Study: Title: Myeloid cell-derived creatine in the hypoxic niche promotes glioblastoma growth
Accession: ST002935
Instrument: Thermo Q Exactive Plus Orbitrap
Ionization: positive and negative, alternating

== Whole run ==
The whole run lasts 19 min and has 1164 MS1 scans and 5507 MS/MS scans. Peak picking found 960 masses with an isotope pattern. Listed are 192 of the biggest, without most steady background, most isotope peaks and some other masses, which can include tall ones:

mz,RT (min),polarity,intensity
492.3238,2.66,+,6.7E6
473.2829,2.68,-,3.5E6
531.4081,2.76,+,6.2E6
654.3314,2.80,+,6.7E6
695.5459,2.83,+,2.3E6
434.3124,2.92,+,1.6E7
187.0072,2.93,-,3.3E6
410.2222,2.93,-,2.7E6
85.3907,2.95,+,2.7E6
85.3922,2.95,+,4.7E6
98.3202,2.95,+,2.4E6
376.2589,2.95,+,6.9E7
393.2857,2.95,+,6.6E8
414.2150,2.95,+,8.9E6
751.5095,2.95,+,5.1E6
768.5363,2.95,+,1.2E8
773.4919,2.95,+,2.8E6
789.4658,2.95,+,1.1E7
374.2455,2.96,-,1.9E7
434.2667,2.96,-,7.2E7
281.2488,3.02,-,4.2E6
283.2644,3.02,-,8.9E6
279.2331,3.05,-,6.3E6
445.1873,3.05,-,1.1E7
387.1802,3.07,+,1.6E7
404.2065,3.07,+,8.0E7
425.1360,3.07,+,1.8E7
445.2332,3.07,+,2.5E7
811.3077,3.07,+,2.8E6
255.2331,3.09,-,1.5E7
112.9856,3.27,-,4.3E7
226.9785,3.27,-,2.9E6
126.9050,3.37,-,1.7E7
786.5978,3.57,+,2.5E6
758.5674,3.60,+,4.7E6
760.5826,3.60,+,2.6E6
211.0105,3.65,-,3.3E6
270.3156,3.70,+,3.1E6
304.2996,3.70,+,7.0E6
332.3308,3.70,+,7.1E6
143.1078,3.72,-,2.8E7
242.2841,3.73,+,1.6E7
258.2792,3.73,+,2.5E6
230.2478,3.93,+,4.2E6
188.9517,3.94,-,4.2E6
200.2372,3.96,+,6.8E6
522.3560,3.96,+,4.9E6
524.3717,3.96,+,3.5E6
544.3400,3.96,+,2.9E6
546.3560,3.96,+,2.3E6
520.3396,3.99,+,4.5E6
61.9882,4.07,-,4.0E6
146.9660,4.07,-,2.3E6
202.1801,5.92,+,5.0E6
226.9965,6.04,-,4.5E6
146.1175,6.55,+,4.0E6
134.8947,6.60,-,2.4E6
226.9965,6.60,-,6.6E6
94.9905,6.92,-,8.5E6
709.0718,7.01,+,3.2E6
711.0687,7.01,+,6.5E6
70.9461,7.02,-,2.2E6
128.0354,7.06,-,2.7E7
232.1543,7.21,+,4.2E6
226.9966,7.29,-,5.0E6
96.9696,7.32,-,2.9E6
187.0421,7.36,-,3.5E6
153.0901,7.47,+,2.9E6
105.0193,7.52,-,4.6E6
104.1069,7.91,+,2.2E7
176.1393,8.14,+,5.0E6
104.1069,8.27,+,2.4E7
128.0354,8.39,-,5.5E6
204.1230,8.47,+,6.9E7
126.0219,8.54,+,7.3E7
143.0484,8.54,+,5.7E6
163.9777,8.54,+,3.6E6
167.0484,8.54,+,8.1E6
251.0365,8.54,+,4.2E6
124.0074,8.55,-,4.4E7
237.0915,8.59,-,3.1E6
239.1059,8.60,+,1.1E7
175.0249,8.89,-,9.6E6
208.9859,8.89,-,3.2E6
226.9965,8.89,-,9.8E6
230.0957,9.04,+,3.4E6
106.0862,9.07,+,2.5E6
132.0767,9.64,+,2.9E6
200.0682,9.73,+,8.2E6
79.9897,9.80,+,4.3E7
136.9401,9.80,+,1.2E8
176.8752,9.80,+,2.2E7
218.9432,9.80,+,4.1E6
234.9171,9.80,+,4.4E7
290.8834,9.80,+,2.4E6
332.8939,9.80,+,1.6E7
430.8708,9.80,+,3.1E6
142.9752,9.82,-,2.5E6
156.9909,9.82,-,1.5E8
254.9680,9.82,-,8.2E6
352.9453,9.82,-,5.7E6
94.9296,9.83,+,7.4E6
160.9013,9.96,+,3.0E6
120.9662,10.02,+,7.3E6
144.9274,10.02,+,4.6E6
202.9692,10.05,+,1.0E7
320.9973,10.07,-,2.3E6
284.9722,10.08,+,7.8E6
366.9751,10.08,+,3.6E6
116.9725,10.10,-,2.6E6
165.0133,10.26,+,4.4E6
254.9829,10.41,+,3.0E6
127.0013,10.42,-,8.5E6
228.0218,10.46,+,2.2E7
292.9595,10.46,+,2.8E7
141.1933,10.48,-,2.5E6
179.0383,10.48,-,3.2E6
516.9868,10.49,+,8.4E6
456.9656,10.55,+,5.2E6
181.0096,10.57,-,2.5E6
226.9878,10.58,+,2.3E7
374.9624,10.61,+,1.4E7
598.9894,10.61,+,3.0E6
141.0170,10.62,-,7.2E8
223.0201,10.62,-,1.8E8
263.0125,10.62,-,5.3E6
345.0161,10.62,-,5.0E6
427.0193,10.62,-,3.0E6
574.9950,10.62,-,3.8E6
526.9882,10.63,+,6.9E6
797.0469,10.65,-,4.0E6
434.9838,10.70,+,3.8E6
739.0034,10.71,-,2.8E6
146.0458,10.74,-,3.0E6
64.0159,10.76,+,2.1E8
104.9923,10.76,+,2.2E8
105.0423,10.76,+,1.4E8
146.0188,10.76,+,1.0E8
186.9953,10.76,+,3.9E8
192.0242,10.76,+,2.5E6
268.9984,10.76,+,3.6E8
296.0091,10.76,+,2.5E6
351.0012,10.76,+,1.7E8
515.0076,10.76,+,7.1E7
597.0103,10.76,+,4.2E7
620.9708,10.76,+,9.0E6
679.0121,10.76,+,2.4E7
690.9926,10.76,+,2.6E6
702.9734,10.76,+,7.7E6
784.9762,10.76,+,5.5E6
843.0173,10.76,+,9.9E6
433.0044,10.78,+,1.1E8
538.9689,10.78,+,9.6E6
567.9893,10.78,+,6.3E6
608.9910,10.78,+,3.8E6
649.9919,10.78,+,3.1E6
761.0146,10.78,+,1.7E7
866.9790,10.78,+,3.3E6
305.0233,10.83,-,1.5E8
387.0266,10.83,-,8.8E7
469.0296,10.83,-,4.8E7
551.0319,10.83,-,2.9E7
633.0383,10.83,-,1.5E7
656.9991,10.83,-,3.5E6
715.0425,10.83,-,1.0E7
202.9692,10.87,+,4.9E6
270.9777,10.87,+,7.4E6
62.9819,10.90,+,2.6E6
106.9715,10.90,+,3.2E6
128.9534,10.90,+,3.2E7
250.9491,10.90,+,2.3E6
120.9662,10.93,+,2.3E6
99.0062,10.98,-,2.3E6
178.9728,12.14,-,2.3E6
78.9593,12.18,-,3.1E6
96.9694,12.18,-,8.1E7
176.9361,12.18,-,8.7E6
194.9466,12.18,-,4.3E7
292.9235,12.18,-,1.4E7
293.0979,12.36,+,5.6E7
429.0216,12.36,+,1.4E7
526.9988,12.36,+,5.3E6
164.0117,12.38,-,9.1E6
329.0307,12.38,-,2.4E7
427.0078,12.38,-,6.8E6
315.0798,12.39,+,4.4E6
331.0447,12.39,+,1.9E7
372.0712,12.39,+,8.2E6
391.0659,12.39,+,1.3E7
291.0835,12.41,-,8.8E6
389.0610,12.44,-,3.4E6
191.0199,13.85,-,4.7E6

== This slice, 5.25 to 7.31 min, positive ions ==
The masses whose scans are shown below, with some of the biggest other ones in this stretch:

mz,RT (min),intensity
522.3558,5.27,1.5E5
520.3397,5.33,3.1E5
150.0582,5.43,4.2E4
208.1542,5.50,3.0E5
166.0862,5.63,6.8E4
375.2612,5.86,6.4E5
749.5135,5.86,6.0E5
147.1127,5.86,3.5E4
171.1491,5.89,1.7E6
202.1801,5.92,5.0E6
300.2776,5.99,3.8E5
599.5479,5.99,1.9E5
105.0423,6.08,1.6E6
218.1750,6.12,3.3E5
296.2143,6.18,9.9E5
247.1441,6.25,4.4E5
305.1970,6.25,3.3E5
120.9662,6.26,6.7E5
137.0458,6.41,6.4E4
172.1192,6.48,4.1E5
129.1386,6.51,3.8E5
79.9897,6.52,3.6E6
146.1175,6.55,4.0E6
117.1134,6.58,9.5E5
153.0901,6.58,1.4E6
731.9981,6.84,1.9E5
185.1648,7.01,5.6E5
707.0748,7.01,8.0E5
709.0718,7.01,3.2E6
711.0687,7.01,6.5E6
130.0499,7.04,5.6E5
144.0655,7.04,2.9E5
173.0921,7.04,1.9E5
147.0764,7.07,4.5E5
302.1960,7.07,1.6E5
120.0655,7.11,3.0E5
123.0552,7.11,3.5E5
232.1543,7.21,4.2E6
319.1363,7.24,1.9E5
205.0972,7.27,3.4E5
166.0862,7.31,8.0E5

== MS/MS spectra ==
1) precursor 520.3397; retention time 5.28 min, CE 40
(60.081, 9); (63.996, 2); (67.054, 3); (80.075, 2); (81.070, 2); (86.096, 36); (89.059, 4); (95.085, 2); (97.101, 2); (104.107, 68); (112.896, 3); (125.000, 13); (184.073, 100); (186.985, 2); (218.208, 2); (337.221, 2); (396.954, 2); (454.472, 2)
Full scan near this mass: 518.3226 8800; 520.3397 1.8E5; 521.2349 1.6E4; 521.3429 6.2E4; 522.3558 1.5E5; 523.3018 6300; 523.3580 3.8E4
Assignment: lysophosphatidylcholine; LPC 18:2; C26H50NO7P; [M+H]+.
Fragment ions:
  m/z 184.073 C5H15NO4P+
  m/z 125.000 C2H6O4P+
  m/z 104.107 C5H14NO+
  m/z 86.096 C5H12N+
  m/z 60.081 C3H10N+

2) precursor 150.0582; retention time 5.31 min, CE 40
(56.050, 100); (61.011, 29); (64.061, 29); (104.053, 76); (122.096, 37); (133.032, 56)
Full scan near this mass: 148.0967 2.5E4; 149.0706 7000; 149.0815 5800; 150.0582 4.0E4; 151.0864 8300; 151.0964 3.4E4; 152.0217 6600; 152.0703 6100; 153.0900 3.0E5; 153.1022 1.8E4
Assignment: Likely Methionine, CSCCC(N)C(=O)O (C5H11NO2S, [M+H]+). Confidence 0.89. Class: Carboxylic acids and derivatives.
Possible structures for C5H11NO2S [M+H]+ (probability):
  Methionine, CSCCC(N)C(=O)O (0.89)
  other (0.11)
Fragment ions:
  m/z 133.032 C5H9O2S+ loss of NH3
  m/z 104.053 C4H10NS+ loss of CH2O2
  m/z 61.011 C2H5S+ loss of C3H7NO2
  m/z 56.050 C3H6N+ loss of C2H6O2S

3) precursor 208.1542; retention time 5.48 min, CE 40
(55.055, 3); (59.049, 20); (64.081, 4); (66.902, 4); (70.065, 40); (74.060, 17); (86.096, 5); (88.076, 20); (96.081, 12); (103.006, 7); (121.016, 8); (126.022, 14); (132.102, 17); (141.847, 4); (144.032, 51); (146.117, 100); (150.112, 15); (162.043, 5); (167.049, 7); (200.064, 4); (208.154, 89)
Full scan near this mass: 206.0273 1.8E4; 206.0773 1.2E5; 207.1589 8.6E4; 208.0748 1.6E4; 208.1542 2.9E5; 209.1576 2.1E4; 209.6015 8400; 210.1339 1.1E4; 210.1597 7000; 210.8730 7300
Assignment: The ion is C9H22NO4+. Confidence 1.00.
Possible structures for C9H22NO4 [M]+ (probability):
  tris(2-hydroxyethyl)-(2-hydroxypropyl)azanium, CC(O)C[N+](CCO)(CCO)CCO (0.19)
  other (0.81)
Fragment ions:
  m/z 208.154 precursor
  m/z 150.112 C6H16NO3+ loss of C3H6O
  m/z 146.117 C7H16NO2+ loss of C2H6O2
  m/z 132.102 C6H14NO2+ loss of C3H8O2
  m/z 96.081 C6H10N+
  m/z 88.076 C4H10NO+ loss of C5H12O3
  m/z 86.096 C5H12N+ loss of C4H10O4
  m/z 74.060 C3H8NO+ loss of C6H14O3
  m/z 70.065 C4H8N+
  m/z 59.049 C3H7O+ loss of C6H15NO3

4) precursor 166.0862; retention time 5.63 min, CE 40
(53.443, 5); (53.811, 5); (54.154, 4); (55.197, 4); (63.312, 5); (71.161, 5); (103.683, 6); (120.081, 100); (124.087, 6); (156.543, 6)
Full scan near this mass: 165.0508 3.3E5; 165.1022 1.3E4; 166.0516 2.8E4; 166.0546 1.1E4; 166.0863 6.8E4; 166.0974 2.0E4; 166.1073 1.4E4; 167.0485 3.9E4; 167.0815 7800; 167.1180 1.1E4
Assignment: Likely formula C9H11NO2 ([M+H]+, ion C9H12NO2+). This scan alone may not settle the call. Confidence 0.86. The spectrum may be mixed.
Possible structures for C9H11NO2 [M+H]+ (probability):
  Phenylalanine, NC(Cc1ccccc1)C(=O)O (0.27)
  other (0.73)
Fragment ions:
  m/z 120.081 C8H10N+ loss of CH2O2

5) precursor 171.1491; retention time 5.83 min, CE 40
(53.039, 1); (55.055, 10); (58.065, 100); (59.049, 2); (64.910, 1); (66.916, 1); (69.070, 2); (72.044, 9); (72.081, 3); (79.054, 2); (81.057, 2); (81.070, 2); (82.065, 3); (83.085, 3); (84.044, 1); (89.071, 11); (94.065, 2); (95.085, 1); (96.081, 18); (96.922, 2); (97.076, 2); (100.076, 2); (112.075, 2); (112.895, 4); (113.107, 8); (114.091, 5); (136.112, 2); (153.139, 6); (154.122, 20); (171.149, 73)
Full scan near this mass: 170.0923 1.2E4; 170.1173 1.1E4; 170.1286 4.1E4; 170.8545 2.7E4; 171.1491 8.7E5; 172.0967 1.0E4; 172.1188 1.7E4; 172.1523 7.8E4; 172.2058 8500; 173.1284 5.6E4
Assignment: Likely formula C9H18N2O ([M+H]+, ion C9H19N2O+). Confidence 0.96.
Possible structures for C9H18N2O [M+H]+ (probability):
  CC1(C)CC(=NO)CC(C)(C)N1 (0.38)
  other (0.62)
Fragment ions:
  m/z 171.149 precursor
  m/z 154.122 C9H16NO+ loss of NH3
  m/z 153.139 C9H17N2+ loss of H2O
  m/z 114.091 C6H12NO+ loss of C3H7N
  m/z 113.107 C6H13N2+ loss of C3H6O
  m/z 96.081 C6H10N+ loss of C3H9NO
  m/z 89.071 C3H9N2O+ loss of C6H10
  m/z 72.044 C3H6NO+ loss of C6H13N
  m/z 58.065 C3H8N+ loss of C6H11NO
  m/z 55.055 C4H7+ loss of C5H12N2O

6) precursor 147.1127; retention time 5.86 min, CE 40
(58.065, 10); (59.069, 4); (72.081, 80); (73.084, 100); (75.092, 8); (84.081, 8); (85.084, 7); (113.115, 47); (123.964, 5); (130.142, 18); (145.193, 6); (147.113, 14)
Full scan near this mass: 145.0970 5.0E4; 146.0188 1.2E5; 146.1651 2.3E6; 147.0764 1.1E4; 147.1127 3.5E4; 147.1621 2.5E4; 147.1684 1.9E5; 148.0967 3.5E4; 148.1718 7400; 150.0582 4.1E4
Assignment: The ion is C6H15N2O2+. Some main peaks are unassigned, so the spectrum may be mixed. The spectrum may be mixed.

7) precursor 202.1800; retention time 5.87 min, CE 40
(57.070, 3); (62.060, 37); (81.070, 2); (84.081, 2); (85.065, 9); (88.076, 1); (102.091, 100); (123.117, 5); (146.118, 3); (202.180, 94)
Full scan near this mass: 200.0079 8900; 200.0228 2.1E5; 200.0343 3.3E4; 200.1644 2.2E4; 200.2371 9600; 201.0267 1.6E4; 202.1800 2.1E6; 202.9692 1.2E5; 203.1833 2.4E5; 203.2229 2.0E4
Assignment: [M+H]+ of 4-Hydroxy-1-(2-hydroxyethyl)-2,2,6,6-tetramethylpiperidine (C11H23NO2); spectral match. C(CO)N1C(C)(C)CC(O)CC1(C)C.
Fragment ions:
  m/z 202.180 precursor
  m/z 146.118 C7H16NO2+ loss of C4H8
  m/z 123.117 C9H15+
  m/z 102.091 C5H12NO+ loss of C6H12O
  m/z 88.076 C4H10NO+ loss of C7H14O
  m/z 85.065 C5H9O+ loss of C6H15NO
  m/z 84.081 C5H10N+ tetrahydropyridinium (piperidine type)
  m/z 81.070 C6H9+
  m/z 62.060 C2H8NO+ loss of C9H16O

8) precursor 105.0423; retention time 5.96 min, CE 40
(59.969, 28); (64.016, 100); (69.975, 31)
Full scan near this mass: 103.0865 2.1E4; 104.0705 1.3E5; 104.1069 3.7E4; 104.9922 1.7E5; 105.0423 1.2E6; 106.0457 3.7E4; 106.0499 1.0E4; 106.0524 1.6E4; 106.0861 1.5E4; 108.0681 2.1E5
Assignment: The ion is C4H6N2Na+. This ion alone may not settle the call. Confidence 0.98.
Fragment ions:
  m/z 64.016 C2H3NNa+ loss of C2H3N

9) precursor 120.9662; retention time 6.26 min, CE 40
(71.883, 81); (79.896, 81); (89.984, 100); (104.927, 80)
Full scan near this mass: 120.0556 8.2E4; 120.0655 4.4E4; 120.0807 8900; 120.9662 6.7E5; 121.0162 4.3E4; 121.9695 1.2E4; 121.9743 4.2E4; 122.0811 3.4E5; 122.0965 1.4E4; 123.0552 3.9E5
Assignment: Likely inorganic or metal-containing ion. Confidence 0.65.

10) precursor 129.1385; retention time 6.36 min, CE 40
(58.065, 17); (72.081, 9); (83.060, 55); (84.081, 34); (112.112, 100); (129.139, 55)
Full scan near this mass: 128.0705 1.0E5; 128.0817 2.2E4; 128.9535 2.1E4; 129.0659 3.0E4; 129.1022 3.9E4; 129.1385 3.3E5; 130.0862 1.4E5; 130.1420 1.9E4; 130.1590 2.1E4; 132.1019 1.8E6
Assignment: The ion is C7H17N2+. Confidence 1.00. Class: Organonitrogen compounds. May be an in-source fragment.
Fragment ions:
  m/z 129.139 precursor
  m/z 112.112 C7H14N+ loss of NH3
  m/z 84.081 C5H10N+ loss of C2H7N
  m/z 72.081 C4H10N+ loss of C3H7N
  m/z 58.065 C3H8N+ loss of C4H9N

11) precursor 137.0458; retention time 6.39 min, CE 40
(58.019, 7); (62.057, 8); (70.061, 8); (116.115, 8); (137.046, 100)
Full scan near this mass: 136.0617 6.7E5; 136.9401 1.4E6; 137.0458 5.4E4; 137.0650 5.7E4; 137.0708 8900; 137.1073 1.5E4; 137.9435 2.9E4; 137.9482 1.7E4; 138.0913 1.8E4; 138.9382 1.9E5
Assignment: Best ion formula, uncertain: C5H5N4O+. The spectrum may be mixed.

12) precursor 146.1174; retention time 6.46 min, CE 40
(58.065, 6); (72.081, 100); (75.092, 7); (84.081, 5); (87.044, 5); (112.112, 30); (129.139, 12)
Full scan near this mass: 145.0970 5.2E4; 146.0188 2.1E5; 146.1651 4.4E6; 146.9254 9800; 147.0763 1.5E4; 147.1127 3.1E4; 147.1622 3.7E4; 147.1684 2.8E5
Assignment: The ion is C7H16NO2+. Confidence 1.00. Class: Carboxylic acids and derivatives.
Fragment ions:
  m/z 87.044 C4H7O2+ loss of C3H9N
  m/z 84.081 C5H10N+ loss of C2H6O2
  m/z 72.081 C4H10N+ loss of C3H6O2
  m/z 58.065 C3H8N+ loss of C4H8O2

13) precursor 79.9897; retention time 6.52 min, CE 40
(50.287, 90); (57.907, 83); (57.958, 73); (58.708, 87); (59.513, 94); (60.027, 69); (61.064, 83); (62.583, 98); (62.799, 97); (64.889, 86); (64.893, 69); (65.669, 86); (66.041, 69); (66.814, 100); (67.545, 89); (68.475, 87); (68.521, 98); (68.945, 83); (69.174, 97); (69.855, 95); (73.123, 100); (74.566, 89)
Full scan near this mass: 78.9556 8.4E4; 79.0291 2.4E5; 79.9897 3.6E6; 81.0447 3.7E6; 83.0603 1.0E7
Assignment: Likely inorganic or metal-containing ion. Confidence 0.65.

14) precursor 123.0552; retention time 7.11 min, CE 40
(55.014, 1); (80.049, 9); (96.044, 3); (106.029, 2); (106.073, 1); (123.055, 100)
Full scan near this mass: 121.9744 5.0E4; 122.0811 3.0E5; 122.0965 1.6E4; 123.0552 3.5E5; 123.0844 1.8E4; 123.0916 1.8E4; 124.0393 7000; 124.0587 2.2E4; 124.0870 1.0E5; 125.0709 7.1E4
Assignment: C6H6N2O, seen as [M+H]+; assigned to Nicotinamide, NC(=O)c1cccnc1. Confidence 0.90. Class: Pyridines and derivatives.
Possible structures for C6H6N2O [M+H]+ (probability):
  Nicotinamide, NC(=O)c1cccnc1 (0.90)
  other (0.10)
Fragment ions:
  m/z 123.055 precursor
  m/z 106.029 C6H4NO+ loss of NH3
  m/z 96.044 C5H6NO+ loss of HCN
  m/z 80.049 C5H6N+ loss of HNCO

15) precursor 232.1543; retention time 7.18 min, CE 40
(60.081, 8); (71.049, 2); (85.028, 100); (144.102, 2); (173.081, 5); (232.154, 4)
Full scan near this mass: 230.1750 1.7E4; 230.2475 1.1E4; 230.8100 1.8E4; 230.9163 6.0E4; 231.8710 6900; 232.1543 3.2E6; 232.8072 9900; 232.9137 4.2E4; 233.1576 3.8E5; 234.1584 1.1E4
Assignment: C11H22NO4, seen as [M]+: CAR 4:0. Class: acylcarnitine.
Fragment ions:
  m/z 232.154 precursor
  m/z 173.081 C8H13O4+ loss of C3H9N
  m/z 144.102 C7H14NO2+ loss of C4H8O2
  m/z 85.028 C4H5O2+ loss of C7H17NO2
  m/z 71.049 C4H7O+ loss of C7H15NO3
  m/z 60.081 C3H10N+ loss of C8H12O4

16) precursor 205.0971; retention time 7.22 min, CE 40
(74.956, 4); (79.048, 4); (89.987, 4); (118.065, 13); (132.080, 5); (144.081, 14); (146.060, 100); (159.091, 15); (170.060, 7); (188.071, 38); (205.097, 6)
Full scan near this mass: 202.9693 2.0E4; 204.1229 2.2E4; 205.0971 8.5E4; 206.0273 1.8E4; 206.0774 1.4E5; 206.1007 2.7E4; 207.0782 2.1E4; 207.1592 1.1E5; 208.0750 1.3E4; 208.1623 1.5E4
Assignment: Neutral formula C11H12N2O2 ([M+H]+); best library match Tryptophan, SMILES c1(CC(N)C(=O)O)c[nH]c2ccccc12. Compound class: Organoheterocyclic compounds / Indoles and derivatives.
Fragment ions:
  m/z 205.097 precursor
  m/z 188.071 C11H10NO2+ loss of NH3
  m/z 170.060 C11H8NO+ loss of H2O + NH3
  m/z 159.091 C10H11N2+ tryptophan immonium
  m/z 146.060 C9H8NO+ loss of C2H5NO
  m/z 144.081 C10H10N+ loss of CH3NO2
  m/z 132.080 C9H10N+ from *Cc1c[nH]c2ccccc12
  m/z 118.065 C8H8N+ from *c1c[nH]c2ccccc12

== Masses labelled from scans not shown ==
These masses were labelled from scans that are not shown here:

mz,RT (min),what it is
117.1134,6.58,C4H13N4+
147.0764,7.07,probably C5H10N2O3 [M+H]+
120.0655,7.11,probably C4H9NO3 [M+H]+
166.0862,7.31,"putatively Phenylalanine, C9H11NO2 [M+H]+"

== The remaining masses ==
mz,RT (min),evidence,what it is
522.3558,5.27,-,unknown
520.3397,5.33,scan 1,"LPC 18:2, C26H50NO7P [M+H]+"
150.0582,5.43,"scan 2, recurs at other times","likely Methionine, C5H11NO2S [M+H]+ (perhaps background, or a peak's tail)"
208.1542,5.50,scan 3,C9H22NO4+
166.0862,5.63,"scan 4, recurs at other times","probably C9H11NO2 [M+H]+ (the spectrum may be mixed) (perhaps background, or a peak's tail)"
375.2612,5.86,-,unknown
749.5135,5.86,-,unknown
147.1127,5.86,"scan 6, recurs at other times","probably C6H15N2O2+ (the spectrum may be mixed) (perhaps background, or a peak's tail)"
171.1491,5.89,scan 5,probably C9H18N2O [M+H]+
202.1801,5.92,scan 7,"putatively 4-Hydroxy-1-(2-hydroxyethyl)-2,2,6,6-tetramethylpiperidine, C11H23NO2 [M+H]+, usually a lab contaminant"
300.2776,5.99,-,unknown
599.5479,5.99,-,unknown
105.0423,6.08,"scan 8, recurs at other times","probably C4H6N2Na+ (perhaps background, or a peak's tail)"
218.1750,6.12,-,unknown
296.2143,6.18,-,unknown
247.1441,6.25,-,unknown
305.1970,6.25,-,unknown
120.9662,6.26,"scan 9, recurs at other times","probably an inorganic or metal-containing ion (perhaps background, or a peak's tail)"
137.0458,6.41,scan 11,tentatively C5H5N4O+ (the spectrum may be mixed)
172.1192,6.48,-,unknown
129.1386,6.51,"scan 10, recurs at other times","C7H17N2+ (perhaps background, or a peak's tail)"
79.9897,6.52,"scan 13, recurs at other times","probably an inorganic or metal-containing ion (perhaps background, or a peak's tail)"
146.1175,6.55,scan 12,C7H16NO2+
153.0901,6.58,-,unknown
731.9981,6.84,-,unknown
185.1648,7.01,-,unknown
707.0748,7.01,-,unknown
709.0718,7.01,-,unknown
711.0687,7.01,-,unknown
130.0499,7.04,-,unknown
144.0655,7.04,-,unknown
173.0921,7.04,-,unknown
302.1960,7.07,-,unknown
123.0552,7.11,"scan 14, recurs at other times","Nicotinamide, C6H6N2O [M+H]+ (perhaps background, or a peak's tail)"
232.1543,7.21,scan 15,"putatively CAR 4:0, C11H22NO4 [M]+"
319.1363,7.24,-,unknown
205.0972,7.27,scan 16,"putatively Tryptophan, C11H12N2O2 [M+H]+"